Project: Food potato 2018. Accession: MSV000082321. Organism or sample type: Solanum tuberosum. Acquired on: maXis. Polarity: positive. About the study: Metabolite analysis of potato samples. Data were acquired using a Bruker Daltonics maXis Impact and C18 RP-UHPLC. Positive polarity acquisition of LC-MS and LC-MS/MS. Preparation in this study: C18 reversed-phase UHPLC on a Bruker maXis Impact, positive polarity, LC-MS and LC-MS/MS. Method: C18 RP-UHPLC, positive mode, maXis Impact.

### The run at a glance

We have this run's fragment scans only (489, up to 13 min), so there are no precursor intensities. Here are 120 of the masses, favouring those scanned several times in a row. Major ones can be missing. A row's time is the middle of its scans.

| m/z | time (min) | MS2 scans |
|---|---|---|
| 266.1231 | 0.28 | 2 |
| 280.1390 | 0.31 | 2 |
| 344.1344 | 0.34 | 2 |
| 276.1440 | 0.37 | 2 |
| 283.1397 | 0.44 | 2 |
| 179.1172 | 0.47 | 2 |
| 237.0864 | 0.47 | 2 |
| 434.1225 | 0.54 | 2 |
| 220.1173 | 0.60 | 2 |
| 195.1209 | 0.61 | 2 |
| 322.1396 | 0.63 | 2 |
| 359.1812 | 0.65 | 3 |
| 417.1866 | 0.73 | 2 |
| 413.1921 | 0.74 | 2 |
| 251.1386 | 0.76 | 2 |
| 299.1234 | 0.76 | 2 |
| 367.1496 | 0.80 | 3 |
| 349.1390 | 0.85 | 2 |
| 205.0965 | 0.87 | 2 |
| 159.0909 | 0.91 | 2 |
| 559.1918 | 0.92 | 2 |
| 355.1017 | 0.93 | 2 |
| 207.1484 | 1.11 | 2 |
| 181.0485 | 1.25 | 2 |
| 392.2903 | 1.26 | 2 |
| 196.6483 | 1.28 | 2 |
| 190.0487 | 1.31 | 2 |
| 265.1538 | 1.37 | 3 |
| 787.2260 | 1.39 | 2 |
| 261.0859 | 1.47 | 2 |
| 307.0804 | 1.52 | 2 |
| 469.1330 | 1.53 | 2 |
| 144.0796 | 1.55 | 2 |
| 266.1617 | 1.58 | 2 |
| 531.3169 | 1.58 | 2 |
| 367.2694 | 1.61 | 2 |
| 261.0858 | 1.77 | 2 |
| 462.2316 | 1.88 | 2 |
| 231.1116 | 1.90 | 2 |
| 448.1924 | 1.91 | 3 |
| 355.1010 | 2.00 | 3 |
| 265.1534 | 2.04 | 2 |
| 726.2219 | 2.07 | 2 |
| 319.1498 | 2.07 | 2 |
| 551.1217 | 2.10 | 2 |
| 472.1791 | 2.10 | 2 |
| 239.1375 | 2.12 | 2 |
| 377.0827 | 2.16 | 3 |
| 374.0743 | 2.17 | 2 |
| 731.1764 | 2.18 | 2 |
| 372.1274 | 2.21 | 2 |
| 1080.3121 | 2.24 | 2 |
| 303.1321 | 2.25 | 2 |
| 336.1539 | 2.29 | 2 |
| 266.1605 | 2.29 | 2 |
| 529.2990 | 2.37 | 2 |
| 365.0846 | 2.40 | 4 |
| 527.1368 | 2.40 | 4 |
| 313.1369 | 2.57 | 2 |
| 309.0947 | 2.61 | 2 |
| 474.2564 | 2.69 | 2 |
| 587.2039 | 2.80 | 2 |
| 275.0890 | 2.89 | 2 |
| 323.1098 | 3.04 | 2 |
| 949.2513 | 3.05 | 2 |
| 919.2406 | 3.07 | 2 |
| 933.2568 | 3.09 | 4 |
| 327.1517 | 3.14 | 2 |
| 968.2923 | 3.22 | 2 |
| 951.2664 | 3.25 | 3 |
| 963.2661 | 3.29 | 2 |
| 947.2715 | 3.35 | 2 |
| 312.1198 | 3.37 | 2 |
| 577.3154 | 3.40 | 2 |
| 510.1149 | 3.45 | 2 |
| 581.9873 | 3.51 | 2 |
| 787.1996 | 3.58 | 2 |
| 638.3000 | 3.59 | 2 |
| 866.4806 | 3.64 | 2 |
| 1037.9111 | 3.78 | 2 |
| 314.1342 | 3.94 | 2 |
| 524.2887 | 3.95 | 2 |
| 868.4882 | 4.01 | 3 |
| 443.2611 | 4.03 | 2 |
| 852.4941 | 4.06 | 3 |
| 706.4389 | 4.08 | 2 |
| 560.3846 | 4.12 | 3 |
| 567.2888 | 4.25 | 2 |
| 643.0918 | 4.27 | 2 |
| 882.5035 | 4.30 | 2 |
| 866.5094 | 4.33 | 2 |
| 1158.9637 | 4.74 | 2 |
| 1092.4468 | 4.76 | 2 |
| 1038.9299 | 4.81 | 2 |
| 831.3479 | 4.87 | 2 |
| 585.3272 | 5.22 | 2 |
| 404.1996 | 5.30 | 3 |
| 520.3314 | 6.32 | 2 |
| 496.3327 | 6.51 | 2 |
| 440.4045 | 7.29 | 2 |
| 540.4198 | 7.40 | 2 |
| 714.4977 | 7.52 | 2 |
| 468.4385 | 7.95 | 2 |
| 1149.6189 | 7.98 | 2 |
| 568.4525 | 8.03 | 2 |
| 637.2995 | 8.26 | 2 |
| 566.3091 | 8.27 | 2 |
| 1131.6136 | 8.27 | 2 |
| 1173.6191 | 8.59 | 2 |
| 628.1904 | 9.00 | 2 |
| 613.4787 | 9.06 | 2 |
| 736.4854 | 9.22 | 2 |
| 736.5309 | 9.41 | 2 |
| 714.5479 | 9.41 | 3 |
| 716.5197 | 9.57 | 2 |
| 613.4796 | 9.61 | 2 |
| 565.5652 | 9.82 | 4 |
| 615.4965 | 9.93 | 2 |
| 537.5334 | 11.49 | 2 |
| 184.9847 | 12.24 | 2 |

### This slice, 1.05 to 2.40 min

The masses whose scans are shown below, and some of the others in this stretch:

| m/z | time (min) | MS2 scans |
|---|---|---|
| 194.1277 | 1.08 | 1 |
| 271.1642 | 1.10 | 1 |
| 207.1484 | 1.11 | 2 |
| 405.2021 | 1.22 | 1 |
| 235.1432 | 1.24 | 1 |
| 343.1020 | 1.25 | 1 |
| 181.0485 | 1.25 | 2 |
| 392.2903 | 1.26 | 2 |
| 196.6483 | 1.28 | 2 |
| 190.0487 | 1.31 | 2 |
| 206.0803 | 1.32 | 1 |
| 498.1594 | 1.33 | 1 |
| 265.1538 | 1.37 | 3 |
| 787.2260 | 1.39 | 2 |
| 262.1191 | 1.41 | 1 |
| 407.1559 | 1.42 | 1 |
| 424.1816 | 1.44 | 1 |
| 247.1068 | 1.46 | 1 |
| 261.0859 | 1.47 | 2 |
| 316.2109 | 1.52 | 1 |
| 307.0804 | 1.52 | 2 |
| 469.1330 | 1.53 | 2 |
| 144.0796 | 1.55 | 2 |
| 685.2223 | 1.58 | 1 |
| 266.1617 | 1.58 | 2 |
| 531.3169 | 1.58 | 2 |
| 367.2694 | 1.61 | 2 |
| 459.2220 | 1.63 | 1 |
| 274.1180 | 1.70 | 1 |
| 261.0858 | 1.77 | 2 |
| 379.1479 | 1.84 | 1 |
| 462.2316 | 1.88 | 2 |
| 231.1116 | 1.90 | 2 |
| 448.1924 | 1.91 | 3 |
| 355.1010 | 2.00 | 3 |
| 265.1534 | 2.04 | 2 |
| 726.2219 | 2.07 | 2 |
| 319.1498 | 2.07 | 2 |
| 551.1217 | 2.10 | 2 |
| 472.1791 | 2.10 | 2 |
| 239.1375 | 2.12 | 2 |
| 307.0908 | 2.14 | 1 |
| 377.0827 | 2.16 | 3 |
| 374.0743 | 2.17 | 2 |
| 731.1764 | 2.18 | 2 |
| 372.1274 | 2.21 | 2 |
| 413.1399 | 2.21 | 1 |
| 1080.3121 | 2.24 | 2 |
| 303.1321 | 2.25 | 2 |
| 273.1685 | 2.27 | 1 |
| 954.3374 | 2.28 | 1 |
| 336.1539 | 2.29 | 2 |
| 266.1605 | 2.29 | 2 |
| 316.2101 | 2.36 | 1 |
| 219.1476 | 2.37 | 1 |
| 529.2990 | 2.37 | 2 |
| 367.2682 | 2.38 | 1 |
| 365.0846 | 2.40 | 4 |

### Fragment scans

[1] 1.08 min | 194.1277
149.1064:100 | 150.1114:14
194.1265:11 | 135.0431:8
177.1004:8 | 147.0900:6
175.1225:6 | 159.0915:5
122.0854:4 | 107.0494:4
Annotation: Best ion formula, uncertain: C10H16N3O+.
Peak assignments: 194.1265: precursor; 177.1004: C10H13N2O+; 159.0915: C10H11N2+; 149.1064: C9H13N2+; 147.0900: C9H11N2+

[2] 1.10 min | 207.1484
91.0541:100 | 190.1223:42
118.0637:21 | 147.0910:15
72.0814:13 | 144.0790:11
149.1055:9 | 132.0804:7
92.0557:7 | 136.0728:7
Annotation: Likely formula C12H18N2O ([M+H]+, ion C12H19N2O+). Class: Benzene and substituted derivatives.
Candidates for C12H18N2O [M+H]+, with the chance of each: 0.21 N-(4-aminobutyl)-2-phenylacetamide, NCCCCNC(=O)Cc1ccccc1 (in silico); 0.79 other
Peak assignments: 190.1223: C12H16NO+; 149.1055: C9H13N2+; 147.0910: C9H11N2+; 144.0790: C10H10N+; 136.0728: C8H10NO+; 132.0804: C9H10N+; 118.0637: C8H8N+; 91.0541: C7H7+; 72.0814: C4H10N+

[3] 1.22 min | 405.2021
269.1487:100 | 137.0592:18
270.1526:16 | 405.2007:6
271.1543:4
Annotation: Candidate ion formulas, none certain: C21H29N2O6+, score 0.11. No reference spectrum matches.

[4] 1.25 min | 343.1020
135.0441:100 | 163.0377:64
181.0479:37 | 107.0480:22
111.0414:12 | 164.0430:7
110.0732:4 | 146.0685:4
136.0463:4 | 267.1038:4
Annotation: Likely formula C15H18O9 ([M+H]+, ion C15H19O9+).
Peak assignments: 181.0479: C9H9O4+; 163.0377: C9H7O3+; 135.0441: C8H7O2+; 111.0414: C6H7O2+; 107.0480: C7H7O+

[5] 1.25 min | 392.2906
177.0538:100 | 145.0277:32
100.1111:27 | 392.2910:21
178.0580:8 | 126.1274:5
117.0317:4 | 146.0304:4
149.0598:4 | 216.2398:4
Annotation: Likely formula C22H37N3O3 ([M+H]+, ion C22H38N3O3+).
Candidates for C22H37N3O3 [M+H]+, with the chance of each: 0.21 COc1cc(C=CC(=O)N(CCCCN(C)C)CCCCN(C)C)ccc1O (in silico); 0.79 other
Peak assignments: 392.2910: precursor; 177.0538: C10H9O3+; 145.0277: C9H5O2+; 126.1274: C8H16N+; 117.0317: C8H5O+; 100.1111: C6H14N+

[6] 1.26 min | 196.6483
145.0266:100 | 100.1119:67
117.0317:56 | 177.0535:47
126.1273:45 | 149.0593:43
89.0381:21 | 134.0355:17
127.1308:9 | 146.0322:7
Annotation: No formula scored well. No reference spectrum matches.

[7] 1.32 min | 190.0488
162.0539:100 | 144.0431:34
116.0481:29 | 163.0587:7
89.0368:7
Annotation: Level 2: Kynurenic acid | C10H7NO3 | [M+H]+ | O=C(O)c1cc(=O)c2ccccc2[nH]1 Alternative with the same formula: 1-oxo-1,2-dihydroisoquinoline-3-carboxylic acid (O=C(O)c1cc2ccccc2c(=O)[nH]1). Belongs to Organoheterocyclic compounds > Quinolines and derivatives.
Peak assignments: 162.0539: C9H8NO2+; 144.0431: C9H6NO+; 116.0481: C8H6N+; 89.0368: C7H5+

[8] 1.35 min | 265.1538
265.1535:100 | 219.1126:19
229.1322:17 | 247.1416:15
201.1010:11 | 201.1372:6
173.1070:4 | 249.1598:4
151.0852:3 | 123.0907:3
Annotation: Likely formula C14H20N2O3 ([M+H]+, ion C14H21N2O3+).
Peak assignments: 265.1535: precursor; 247.1416: C14H19N2O2+; 229.1322: C14H17N2O+; 219.1126: C12H15N2O2+; 201.1372: C13H17N2+; 201.1010: C12H13N2O+; 173.1070: C11H13N2+; 151.0852: C8H11N2O+; 123.0907: C7H11N2+

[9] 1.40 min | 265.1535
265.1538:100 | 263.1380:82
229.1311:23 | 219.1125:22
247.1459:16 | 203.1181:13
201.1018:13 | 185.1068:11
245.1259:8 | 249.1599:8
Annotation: Likely formula C14H20N2O3 ([M+H]+, ion C14H21N2O3+).

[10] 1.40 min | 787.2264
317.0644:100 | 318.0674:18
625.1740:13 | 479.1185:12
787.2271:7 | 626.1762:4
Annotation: Ion formula C34H43O21+; adduct and structure open. Class: Flavonoids.
Candidates, with the chance of each: 0.12 COc1cc(-c2oc3cc(OC4OC(COC5OC(C)C(O)C(O)C5O)C(O)C(O)C4O)cc(O)c3c(=O)c2OC2OC(CO)C(O)C(O)C2O)ccc1O as [M+H]+; 0.08 COc1cc(-c2oc3cc(OC4OC(CO)C(O)C(O)C4O)cc(O)c3c(=O)c2OC2OC(COC3OC(C)C(O)C(O)C3O)C(O)C(O)C2O)ccc1O as [M+H]+; 0.07 COc1ccc(-c2oc3cc(OC4OC(CO)C(O)C(O)C4O)cc(O)c3c(=O)c2OC2OC(COC3OC(C)C(O)C(O)C3O)C(O)C(O)C2O)cc1O as [M+H]+; 0.07 COc1cc(-c2[o+]c3cc(O)cc(OC4OC(CO)C(O)C(O)C4O)c3cc2OC2OC(COC3OC(C)C(O)C(O)C3O)C(O)C(O)C2O)cc(O)c1O as [M]+; 0.66 other
Peak assignments: 787.2271: precursor; 625.1740: C28H33O16+; 317.0644: C16H13O7+

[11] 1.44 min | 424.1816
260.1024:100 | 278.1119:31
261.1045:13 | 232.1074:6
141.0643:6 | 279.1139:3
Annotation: No formula scored well. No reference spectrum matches.

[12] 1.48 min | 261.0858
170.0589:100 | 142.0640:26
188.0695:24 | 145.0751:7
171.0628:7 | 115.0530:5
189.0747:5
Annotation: [M+H]+ of C13H12N2O4; best candidate, uncertain: O=C(O)C1Cc2c([nH]c3ccccc23)C(C(=O)O)N1.
Candidates for C13H12N2O4 [M+H]+, with the chance of each: 0.59 O=C(O)C1Cc2c([nH]c3ccccc23)C(C(=O)O)N1; 0.41 other
Peak assignments: 188.0695: C11H10NO2+; 170.0589: C11H8NO+; 145.0751: C9H9N2+; 142.0640: C10H8N+; 115.0530: C9H7+

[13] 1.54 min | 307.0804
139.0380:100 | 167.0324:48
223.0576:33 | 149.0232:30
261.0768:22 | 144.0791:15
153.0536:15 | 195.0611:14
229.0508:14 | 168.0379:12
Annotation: Likely formula C15H14O7 ([M+H]+, ion C15H15O7+).
Candidates for C15H14O7 [M+H]+, with the chance of each: 0.07 COC(=O)c1cc(CC(=O)c2c(O)cc(O)cc2O)c(C)o1; 0.05 Epigallocatechin, Oc1cc(O)c2c(c1)OC(c1cc(O)c(O)c(O)c1)C(O)C2; 0.88 other
Peak assignments: 223.0576: C11H11O5+; 167.0324: C8H7O4+; 153.0536: C8H9O3+; 149.0232: C8H5O3+; 139.0380: C7H7O3+

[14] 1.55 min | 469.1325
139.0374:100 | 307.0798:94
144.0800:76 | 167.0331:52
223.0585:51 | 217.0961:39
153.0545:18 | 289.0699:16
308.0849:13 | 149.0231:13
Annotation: Likely formula C21H24O12 ([M+H]+, ion C21H25O12+).
Peak assignments: 307.0798: C15H15O7+; 289.0699: C15H13O6+; 223.0585: C11H11O5+; 167.0331: C8H7O4+; 153.0545: C8H9O3+; 149.0231: C8H5O3+; 139.0374: C7H7O3+

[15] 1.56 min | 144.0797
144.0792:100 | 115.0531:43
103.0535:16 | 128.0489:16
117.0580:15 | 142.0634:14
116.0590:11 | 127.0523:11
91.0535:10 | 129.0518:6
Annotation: Ion formula C10H10N+; adduct and structure open. Class: Indoles and derivatives.
Peak assignments: 144.0792: precursor; 128.0489: C9H6N+; 127.0523: C10H7+; 115.0531: C9H7+; 103.0535: C8H7+; 91.0535: C7H7+

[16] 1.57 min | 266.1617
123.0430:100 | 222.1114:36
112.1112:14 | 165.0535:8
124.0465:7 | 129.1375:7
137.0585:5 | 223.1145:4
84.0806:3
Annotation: Small ions: 129.1375 C7H17N2+, 112.1112 C7H14N+. Candidate ion formulas, none certain: C12H20N5O2+, score 0.11. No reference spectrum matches.

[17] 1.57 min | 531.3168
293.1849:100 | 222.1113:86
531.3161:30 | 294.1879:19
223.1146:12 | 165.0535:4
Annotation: [M+H]+ of C28H42N4O6, probably Kukoamine A, O=C(CCc1ccc(O)c(O)c1)NCCCNCCCCNCCCNC(=O)CCc1ccc(O)c(O)c1. Class: Phenols.
Candidates for C28H42N4O6 [M+H]+, with the chance of each: 0.80 Kukoamine A, O=C(CCc1ccc(O)c(O)c1)NCCCNCCCCNCCCNC(=O)CCc1ccc(O)c(O)c1; 0.14 Kukoamine B, NCCCN(CCCCNCCCNC(=O)CCc1ccc(O)c(O)c1)C(=O)CCc1ccc(O)c(O)c1; 0.06 other
Peak assignments: 531.3161: precursor; 222.1113: C12H16NO3+ (*CCCNC(=O)CCc1ccc(O)c(O)c1)

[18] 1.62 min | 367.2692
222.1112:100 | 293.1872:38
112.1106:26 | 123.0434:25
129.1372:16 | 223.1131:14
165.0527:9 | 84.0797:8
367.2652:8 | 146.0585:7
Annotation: [M+H]+ of C19H34N4O3; a weak lead is NCCCNCCCCNCCCNC(=O)CCc1ccc(O)c(O)c1 or something close to it. Class: Phenols.
Candidates for C19H34N4O3 [M+H]+, with the chance of each: 0.45 NCCCNCCCCNCCCNC(=O)CCc1ccc(O)c(O)c1; 0.05 NCCCNCCCCN(CCCN)C(=O)CCc1ccc(O)c(O)c1; 0.50 other
Peak assignments: 367.2652: precursor; 222.1112: C12H16NO3+; 165.0527: C9H9O3+; 146.0585: C9H8NO+; 129.1372: C7H17N2+; 123.0434: C7H7O2+; 112.1106: C7H14N+; 84.0797: C5H10N+

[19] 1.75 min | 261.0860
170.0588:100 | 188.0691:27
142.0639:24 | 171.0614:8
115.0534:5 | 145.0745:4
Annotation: [M+H]+ of C13H12N2O4; best candidate, uncertain: O=C(O)C1Cc2c([nH]c3ccccc23)C(C(=O)O)N1.
Candidates for C13H12N2O4 [M+H]+, with the chance of each: 0.59 O=C(O)C1Cc2c([nH]c3ccccc23)C(C(=O)O)N1; 0.41 other
Peak assignments: 188.0691: C11H10NO2+; 170.0588: C11H8NO+; 145.0745: C9H9N2+; 142.0639: C10H8N+; 115.0534: C9H7+

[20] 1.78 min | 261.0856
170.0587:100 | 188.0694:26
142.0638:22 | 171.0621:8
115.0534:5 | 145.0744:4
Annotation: [M+H]+ of C13H12N2O4; best candidate, uncertain: O=C(O)C1Cc2c([nH]c3ccccc23)C(C(=O)O)N1.
Candidates for C13H12N2O4 [M+H]+, with the chance of each: 0.59 O=C(O)C1Cc2c([nH]c3ccccc23)C(C(=O)O)N1; 0.41 other
Peak assignments: 188.0694: C11H10NO2+; 170.0587: C11H8NO+; 142.0638: C10H8N+; 115.0534: C9H7+

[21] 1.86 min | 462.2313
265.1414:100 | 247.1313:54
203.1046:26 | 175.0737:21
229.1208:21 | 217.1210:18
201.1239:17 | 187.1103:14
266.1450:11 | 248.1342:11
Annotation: Likely formula C21H32O10 ([M+NH4]+, ion C21H36NO10+). Class: Prenol lipids.
Candidates for C21H32O10 [M+NH4]+, with the chance of each: 0.27 dihydrophaseic acid 4-O-glucoside, CC(C=CC1(O)C2(C)COC1(C)CC(OC1OC(CO)C(O)C(O)C1O)C2)=CC(=O)O; 0.05 CC1C2(OC3OC(CO)C(O)C(O)C3O)CC34CC(=O)OC3(CC(O)C4C)C1(C)CO2; 0.68 other
Peak assignments: 265.1414: C15H21O4+; 247.1313: C15H19O3+; 229.1208: C15H17O2+; 217.1210: C14H17O2+; 203.1046: C13H15O2+; 201.1239: C14H17O+; 187.1103: C13H15O+; 175.0737: C11H11O2+

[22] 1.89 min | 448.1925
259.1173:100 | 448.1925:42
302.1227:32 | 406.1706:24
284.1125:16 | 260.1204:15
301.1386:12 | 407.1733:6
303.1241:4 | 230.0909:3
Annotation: [M+H]+ of C19H25N7O6; best candidate, uncertain: NC1=NC2NCC(CNc3ccc(C(=O)NC(CCC(=O)O)C(=O)O)cc3)NC2C(=O)N1. Class: Carboxylic acids and derivatives.
Candidates for C19H25N7O6 [M+H]+, with the chance of each: 0.58 NC1=NC2NCC(CNc3ccc(C(=O)NC(CCC(=O)O)C(=O)O)cc3)NC2C(=O)N1; 0.42 other
Peak assignments: 448.1925: precursor; 406.1706: C18H24N5O6+; 302.1227: C14H16N5O3+

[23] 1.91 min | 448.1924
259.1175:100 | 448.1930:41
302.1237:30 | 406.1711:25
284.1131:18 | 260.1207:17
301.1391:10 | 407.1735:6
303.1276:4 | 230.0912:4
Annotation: [M+H]+ of C19H25N7O6; best candidate, uncertain: NC1=NC2NCC(CNc3ccc(C(=O)NC(CCC(=O)O)C(=O)O)cc3)NC2C(=O)N1. Class: Carboxylic acids and derivatives.
Candidates for C19H25N7O6 [M+H]+, with the chance of each: 0.59 NC1=NC2NCC(CNc3ccc(C(=O)NC(CCC(=O)O)C(=O)O)cc3)NC2C(=O)N1; 0.41 other
Peak assignments: 448.1930: precursor; 406.1711: C18H24N5O6+; 302.1237: C14H16N5O3+; 230.0912: C12H12N3O2+

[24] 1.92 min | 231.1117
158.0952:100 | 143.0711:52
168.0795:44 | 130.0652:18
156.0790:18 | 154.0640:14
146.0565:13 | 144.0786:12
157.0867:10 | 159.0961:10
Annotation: [M+H]+ of Tetrahydroharman-3-carboxylic acid (C13H14N2O2); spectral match. CC1NC(C(=O)O)Cc2c1[nH]c1ccccc21. Belongs to Harmala alkaloids.
Peak assignments: 168.0795: C12H10N+; 158.0952: C11H12N+; 156.0790: C11H10N+; 154.0640: C11H8N+; 144.0786: C10H10N+; 130.0652: C9H8N+ indolylmethyl (quinolinium)

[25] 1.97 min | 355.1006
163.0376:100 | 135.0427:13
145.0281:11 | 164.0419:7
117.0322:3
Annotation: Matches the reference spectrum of Chlorogenic Acid. Formula C16H18O9, ion [M+H]+, structure O=C(C=Cc1ccc(O)c(O)c1)OC1CC(O)(C(=O)O)CC(O)C1O. The spectrum does not separate it from Cryptochlorogenic acid (O=C(C=Cc1ccc(O)c(O)c1)OC1C(O)CC(O)(C(=O)O)CC1O). Belongs to Organic oxygen compounds > Organooxygen compounds.
Peak assignments: 163.0376: C9H7O3+; 145.0281: C9H5O2+; 135.0427: C8H7O2+; 117.0322: C8H5O+

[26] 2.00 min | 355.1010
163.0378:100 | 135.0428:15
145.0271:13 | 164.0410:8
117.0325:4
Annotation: Putatively Chlorogenic Acid (C16H18O9, [M+H]+): O=C(C=Cc1ccc(O)c(O)c1)OC1CC(O)(C(=O)O)CC(O)C1O Could also be Cryptochlorogenic acid (O=C(C=Cc1ccc(O)c(O)c1)OC1C(O)CC(O)(C(=O)O)CC1O). Compound class: Organooxygen compounds.
Peak assignments: 163.0378: C9H7O3+; 145.0271: C9H5O2+; 135.0428: C8H7O2+; 117.0325: C8H5O+

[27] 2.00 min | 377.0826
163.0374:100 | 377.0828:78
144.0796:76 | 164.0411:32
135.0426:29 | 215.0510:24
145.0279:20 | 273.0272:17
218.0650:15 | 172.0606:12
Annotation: Chlorogenic Acid, O=C(C=Cc1ccc(O)c(O)c1)OC1CC(O)(C(=O)O)CC(O)C1O or a close isomer (C16H18O9, [M+Na]+).
Candidates for C16H18O9 [M+Na]+, with the chance of each: 0.40 Chlorogenic Acid, O=C(C=Cc1ccc(O)c(O)c1)OC1CC(O)(C(=O)O)CC(O)C1O; 0.12 Cryptochlorogenic acid, O=C(C=Cc1ccc(O)c(O)c1)OC1C(O)CC(O)(C(=O)O)CC1O; 0.06 1-Caffeoylquinic acid, O=C(C=Cc1ccc(O)c(O)c1)OC1(C(=O)O)CC(O)C(O)C(O)C1; 0.06 O=C(C=Cc1ccc(O)c(O)c1)OC1CC(O)CC(O)(C(=O)O)C1O; 0.06 O=C(C=Cc1ccc(O)c(O)c1)OC1CC(O)C(C(=O)O)C(O)C1O; 0.30 other
Peak assignments: 377.0828: precursor; 163.0374: C9H7O3+; 145.0279: C9H5O2+; 135.0426: C8H7O2+

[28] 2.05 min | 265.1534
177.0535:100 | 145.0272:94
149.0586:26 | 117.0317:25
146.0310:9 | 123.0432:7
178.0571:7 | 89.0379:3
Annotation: [M+H]+, C14H20N2O3, COc1cc(C=CC(=O)NCCCCN)ccc1O, Feruloylputrescine [level 2]. Belongs to Cinnamic acids and derivatives.
Peak assignments: 177.0535: C10H9O3+ feruloyl acylium; 149.0586: C9H9O2+ (*C=Cc1ccc(O)c(OC)c1); 145.0272: C9H5O2+; 117.0317: C8H5O+; 89.0379: C7H5+

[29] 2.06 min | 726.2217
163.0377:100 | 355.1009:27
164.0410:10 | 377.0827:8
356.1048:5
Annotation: Comes out with scan 25, and the two masses fit one molecule, C16H18O9, as [M+H]+ there and [2M+NH4]+ here. [2M+NH4]+ of C16H18O9; a weak lead is Chlorogenic Acid, O=C(C=Cc1ccc(O)c(O)c1)OC1CC(O)(C(=O)O)CC(O)C1O or something close to it. Another ion of the same compound would help confirm this.
Peak assignments: 377.0827: C18H17O9+; 355.1009: C16H19O9+; 163.0377: C9H7O3+

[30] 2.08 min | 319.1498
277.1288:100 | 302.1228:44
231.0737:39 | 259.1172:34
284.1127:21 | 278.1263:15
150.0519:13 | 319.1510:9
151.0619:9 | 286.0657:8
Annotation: Best ion formula, uncertain: C14H19N6O3+.
Peak assignments: 319.1510: precursor; 302.1228: C14H16N5O3+; 284.1127: C14H14N5O2+; 277.1288: C13H17N4O3+; 259.1172: C13H15N4O2+; 231.0737: C12H11N2O3+

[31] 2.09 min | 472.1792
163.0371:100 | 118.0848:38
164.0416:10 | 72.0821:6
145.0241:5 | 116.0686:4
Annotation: Ion formula C21H30NO11+; adduct and structure open.
Peak assignments: 163.0371: C9H7O3+; 118.0848: C5H12NO2+; 116.0686: C5H10NO2+

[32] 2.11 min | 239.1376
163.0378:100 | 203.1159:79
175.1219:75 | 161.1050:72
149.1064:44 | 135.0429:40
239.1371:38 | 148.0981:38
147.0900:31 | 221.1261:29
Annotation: Likely formula C12H18N2O3 ([M+H]+, ion C12H19N2O3+).
Candidates for C12H18N2O3 [M+H]+, with the chance of each: 0.13 OCC(O)C(O)Cc1cnc2c(n1)CCCC2 (in silico); 0.04 Cc1cc(C2CC(O)C(CO)O2)c(C)nc1N; 0.83 other
Peak assignments: 239.1371: precursor; 221.1261: C12H17N2O2+; 203.1159: C12H15N2O+; 175.1219: C11H15N2+; 161.1050: C10H13N2+; 149.1064: C9H13N2+; 147.0900: C9H11N2+; 135.0429: C8H7O2+

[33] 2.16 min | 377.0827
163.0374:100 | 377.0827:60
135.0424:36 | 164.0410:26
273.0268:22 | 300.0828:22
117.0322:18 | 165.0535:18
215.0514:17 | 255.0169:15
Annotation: [M+Na]+ of C16H18O9; best candidate, uncertain: Chlorogenic Acid, O=C(C=Cc1ccc(O)c(O)c1)OC1CC(O)(C(=O)O)CC(O)C1O.
Candidates for C16H18O9 [M+Na]+, with the chance of each: 0.51 Chlorogenic Acid, O=C(C=Cc1ccc(O)c(O)c1)OC1CC(O)(C(=O)O)CC(O)C1O; 0.13 Cryptochlorogenic acid, O=C(C=Cc1ccc(O)c(O)c1)OC1C(O)CC(O)(C(=O)O)CC1O; 0.05 1-Caffeoylquinic acid, O=C(C=Cc1ccc(O)c(O)c1)OC1(C(=O)O)CC(O)C(O)C(O)C1; 0.31 other
Peak assignments: 377.0827: precursor; 165.0535: C9H9O3+; 163.0374: C9H7O3+; 117.0322: C8H5O+

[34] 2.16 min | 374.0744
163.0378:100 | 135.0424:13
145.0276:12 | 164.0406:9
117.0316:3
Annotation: Candidate ion formulas, none certain: C13H17N3O8P+, score 0.23; C14H17ClN3O7+, score 0.12. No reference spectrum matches.

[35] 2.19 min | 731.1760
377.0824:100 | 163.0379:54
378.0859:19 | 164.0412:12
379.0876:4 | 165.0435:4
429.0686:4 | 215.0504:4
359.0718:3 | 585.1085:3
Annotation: Appears at about the same time as scan 27, and the two masses fit one molecule, C16H18O9, as [M+Na]+ there and [2M+Na]+ here. The ion is then C32H36NaO18+.
Peak assignments: 163.0379: C9H7O3+

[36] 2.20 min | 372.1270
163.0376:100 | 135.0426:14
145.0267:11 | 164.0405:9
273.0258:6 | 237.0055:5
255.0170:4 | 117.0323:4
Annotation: Appears at about the same time as scan 27, and together they fit one molecule, C16H18O9, as [M+Na]+ there and [M+NH4]+ here. So this ion is probably C16H22NO9+.
Peak assignments: 163.0376: C9H7O3+; 145.0267: C9H5O2+; 135.0426: C8H7O2+; 117.0323: C8H5O+

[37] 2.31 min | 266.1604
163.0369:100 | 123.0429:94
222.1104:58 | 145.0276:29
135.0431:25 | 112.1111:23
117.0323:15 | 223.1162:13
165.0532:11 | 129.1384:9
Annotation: Small ions: 129.1384 C7H17N2+, 112.1111 C7H14N+. Candidate ion formulas, none certain: C12H20N5O2+, score 0.26. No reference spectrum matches.

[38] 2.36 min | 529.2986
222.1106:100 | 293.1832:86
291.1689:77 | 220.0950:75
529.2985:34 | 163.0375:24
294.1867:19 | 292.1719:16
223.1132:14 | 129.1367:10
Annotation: Likely formula C28H40N4O6 ([M+H]+, ion C28H41N4O6+). Class: Phenols.
Peak assignments: 529.2985: precursor; 293.1832: C16H25N2O3+; 222.1106: C12H16NO3+; 220.0950: C12H14NO3+; 163.0375: C9H7O3+; 129.1367: C7H17N2+

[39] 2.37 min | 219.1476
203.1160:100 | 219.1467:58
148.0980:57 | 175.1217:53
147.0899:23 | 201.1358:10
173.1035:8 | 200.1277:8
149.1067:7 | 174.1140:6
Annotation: Best ion formula, uncertain: C13H19N2O+.
Peak assignments: 219.1467: precursor; 203.1160: C12H15N2O+; 201.1358: C13H17N2+; 175.1217: C11H15N2+; 149.1067: C9H13N2+; 147.0899: C9H11N2+

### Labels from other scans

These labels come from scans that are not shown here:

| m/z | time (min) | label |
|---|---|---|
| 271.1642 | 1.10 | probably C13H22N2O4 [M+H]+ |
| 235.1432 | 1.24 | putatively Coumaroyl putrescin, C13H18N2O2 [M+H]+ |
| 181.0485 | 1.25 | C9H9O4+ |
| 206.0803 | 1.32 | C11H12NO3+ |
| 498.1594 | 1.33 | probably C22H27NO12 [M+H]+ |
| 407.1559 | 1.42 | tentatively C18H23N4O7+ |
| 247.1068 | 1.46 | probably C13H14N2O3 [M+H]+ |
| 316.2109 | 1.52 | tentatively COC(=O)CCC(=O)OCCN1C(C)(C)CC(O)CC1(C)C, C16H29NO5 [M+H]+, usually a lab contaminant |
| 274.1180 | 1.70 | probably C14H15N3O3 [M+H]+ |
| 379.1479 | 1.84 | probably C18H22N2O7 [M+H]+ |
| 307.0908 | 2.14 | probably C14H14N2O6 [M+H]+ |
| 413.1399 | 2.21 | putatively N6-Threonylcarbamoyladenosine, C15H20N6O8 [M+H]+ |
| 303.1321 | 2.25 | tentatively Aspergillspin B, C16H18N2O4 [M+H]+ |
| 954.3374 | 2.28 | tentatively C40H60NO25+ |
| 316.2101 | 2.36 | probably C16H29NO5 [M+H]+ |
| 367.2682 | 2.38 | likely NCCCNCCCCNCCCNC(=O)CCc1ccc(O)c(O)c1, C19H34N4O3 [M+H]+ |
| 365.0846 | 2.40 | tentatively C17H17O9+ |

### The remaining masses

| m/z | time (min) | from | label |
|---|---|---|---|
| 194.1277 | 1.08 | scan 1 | tentatively C10H16N3O+ |
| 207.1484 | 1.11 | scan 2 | probably C12H18N2O [M+H]+ |
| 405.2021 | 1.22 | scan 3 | no label |
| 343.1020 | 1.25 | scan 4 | probably C15H18O9 [M+H]+ |
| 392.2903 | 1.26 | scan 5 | probably C22H37N3O3 [M+H]+ |
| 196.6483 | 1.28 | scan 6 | no label |
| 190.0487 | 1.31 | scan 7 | putatively Kynurenic acid or an isomer, C10H7NO3 [M+H]+ |
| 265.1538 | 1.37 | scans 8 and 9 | probably C14H20N2O3 [M+H]+ |
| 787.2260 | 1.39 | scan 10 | C34H43O21+ |
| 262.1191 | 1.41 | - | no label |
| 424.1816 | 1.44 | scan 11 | no label |
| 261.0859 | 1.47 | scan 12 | tentatively O=C(O)C1Cc2c([nH]c3ccccc23)C(C(=O)O)N1, C13H12N2O4 [M+H]+ |
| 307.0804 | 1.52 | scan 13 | probably C15H14O7 [M+H]+ |
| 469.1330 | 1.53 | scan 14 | probably C21H24O12 [M+H]+ |
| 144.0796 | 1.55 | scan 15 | C10H10N+ |
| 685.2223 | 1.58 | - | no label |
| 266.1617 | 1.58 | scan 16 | no label |
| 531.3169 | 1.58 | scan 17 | likely Kukoamine A, C28H42N4O6 [M+H]+ |
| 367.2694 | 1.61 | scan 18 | tentatively NCCCNCCCCNCCCNC(=O)CCc1ccc(O)c(O)c1 or an isomer, C19H34N4O3 [M+H]+ |
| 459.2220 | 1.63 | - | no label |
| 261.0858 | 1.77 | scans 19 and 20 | tentatively O=C(O)C1Cc2c([nH]c3ccccc23)C(C(=O)O)N1, C13H12N2O4 [M+H]+ |
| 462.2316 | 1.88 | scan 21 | probably C21H32O10 [M+NH4]+ |
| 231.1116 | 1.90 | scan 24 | putatively Tetrahydroharman-3-carboxylic acid, C13H14N2O2 [M+H]+ |
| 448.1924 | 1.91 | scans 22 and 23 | tentatively NC1=NC2NCC(CNc3ccc(C(=O)NC(CCC(=O)O)C(=O)O)cc3)NC2C(=O)N1, C19H25N7O6 [M+H]+ |
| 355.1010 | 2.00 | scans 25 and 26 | putatively Chlorogenic Acid or an isomer, C16H18O9 [M+H]+ |
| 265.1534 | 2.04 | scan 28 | putatively Feruloylputrescine, C14H20N2O3 [M+H]+ |
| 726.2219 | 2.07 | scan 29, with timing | probably [2M+NH4]+ of the molecule that gives 355.1010 (putatively Chlorogenic Acid or an isomer) |
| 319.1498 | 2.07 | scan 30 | tentatively C14H19N6O3+ |
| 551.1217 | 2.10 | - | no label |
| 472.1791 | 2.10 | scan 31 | C21H30NO11+ |
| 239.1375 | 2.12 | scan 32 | probably C12H18N2O3 [M+H]+ |
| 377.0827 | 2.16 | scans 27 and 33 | Chlorogenic Acid or an isomer, C16H18O9 [M+Na]+ |
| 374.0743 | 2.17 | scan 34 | no label |
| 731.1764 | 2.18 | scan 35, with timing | probably [2M+Na]+ of the molecule that gives 377.0827 (Chlorogenic Acid or an isomer) |
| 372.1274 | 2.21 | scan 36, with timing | probably [M+NH4]+ of the molecule that gives 377.0827 (Chlorogenic Acid or an isomer) |
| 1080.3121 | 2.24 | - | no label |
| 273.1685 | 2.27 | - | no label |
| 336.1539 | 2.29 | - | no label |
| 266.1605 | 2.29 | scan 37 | no label |
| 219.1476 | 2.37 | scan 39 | tentatively C13H19N2O+ |
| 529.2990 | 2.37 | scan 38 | probably C28H40N4O6 [M+H]+ |

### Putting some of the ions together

- At 2.00 min, 2 masses probably come from one molecule, putatively Chlorogenic Acid or an isomer (C16H18O9): 355.1010 [M+H]+ and 726.2219 [2M+NH4]+.
- At 2.16 min, 3 masses probably come from one molecule, Chlorogenic Acid or an isomer (C16H18O9): 377.0827 [M+Na]+, 372.1274 [M+NH4]+ and 731.1764 [2M+Na]+.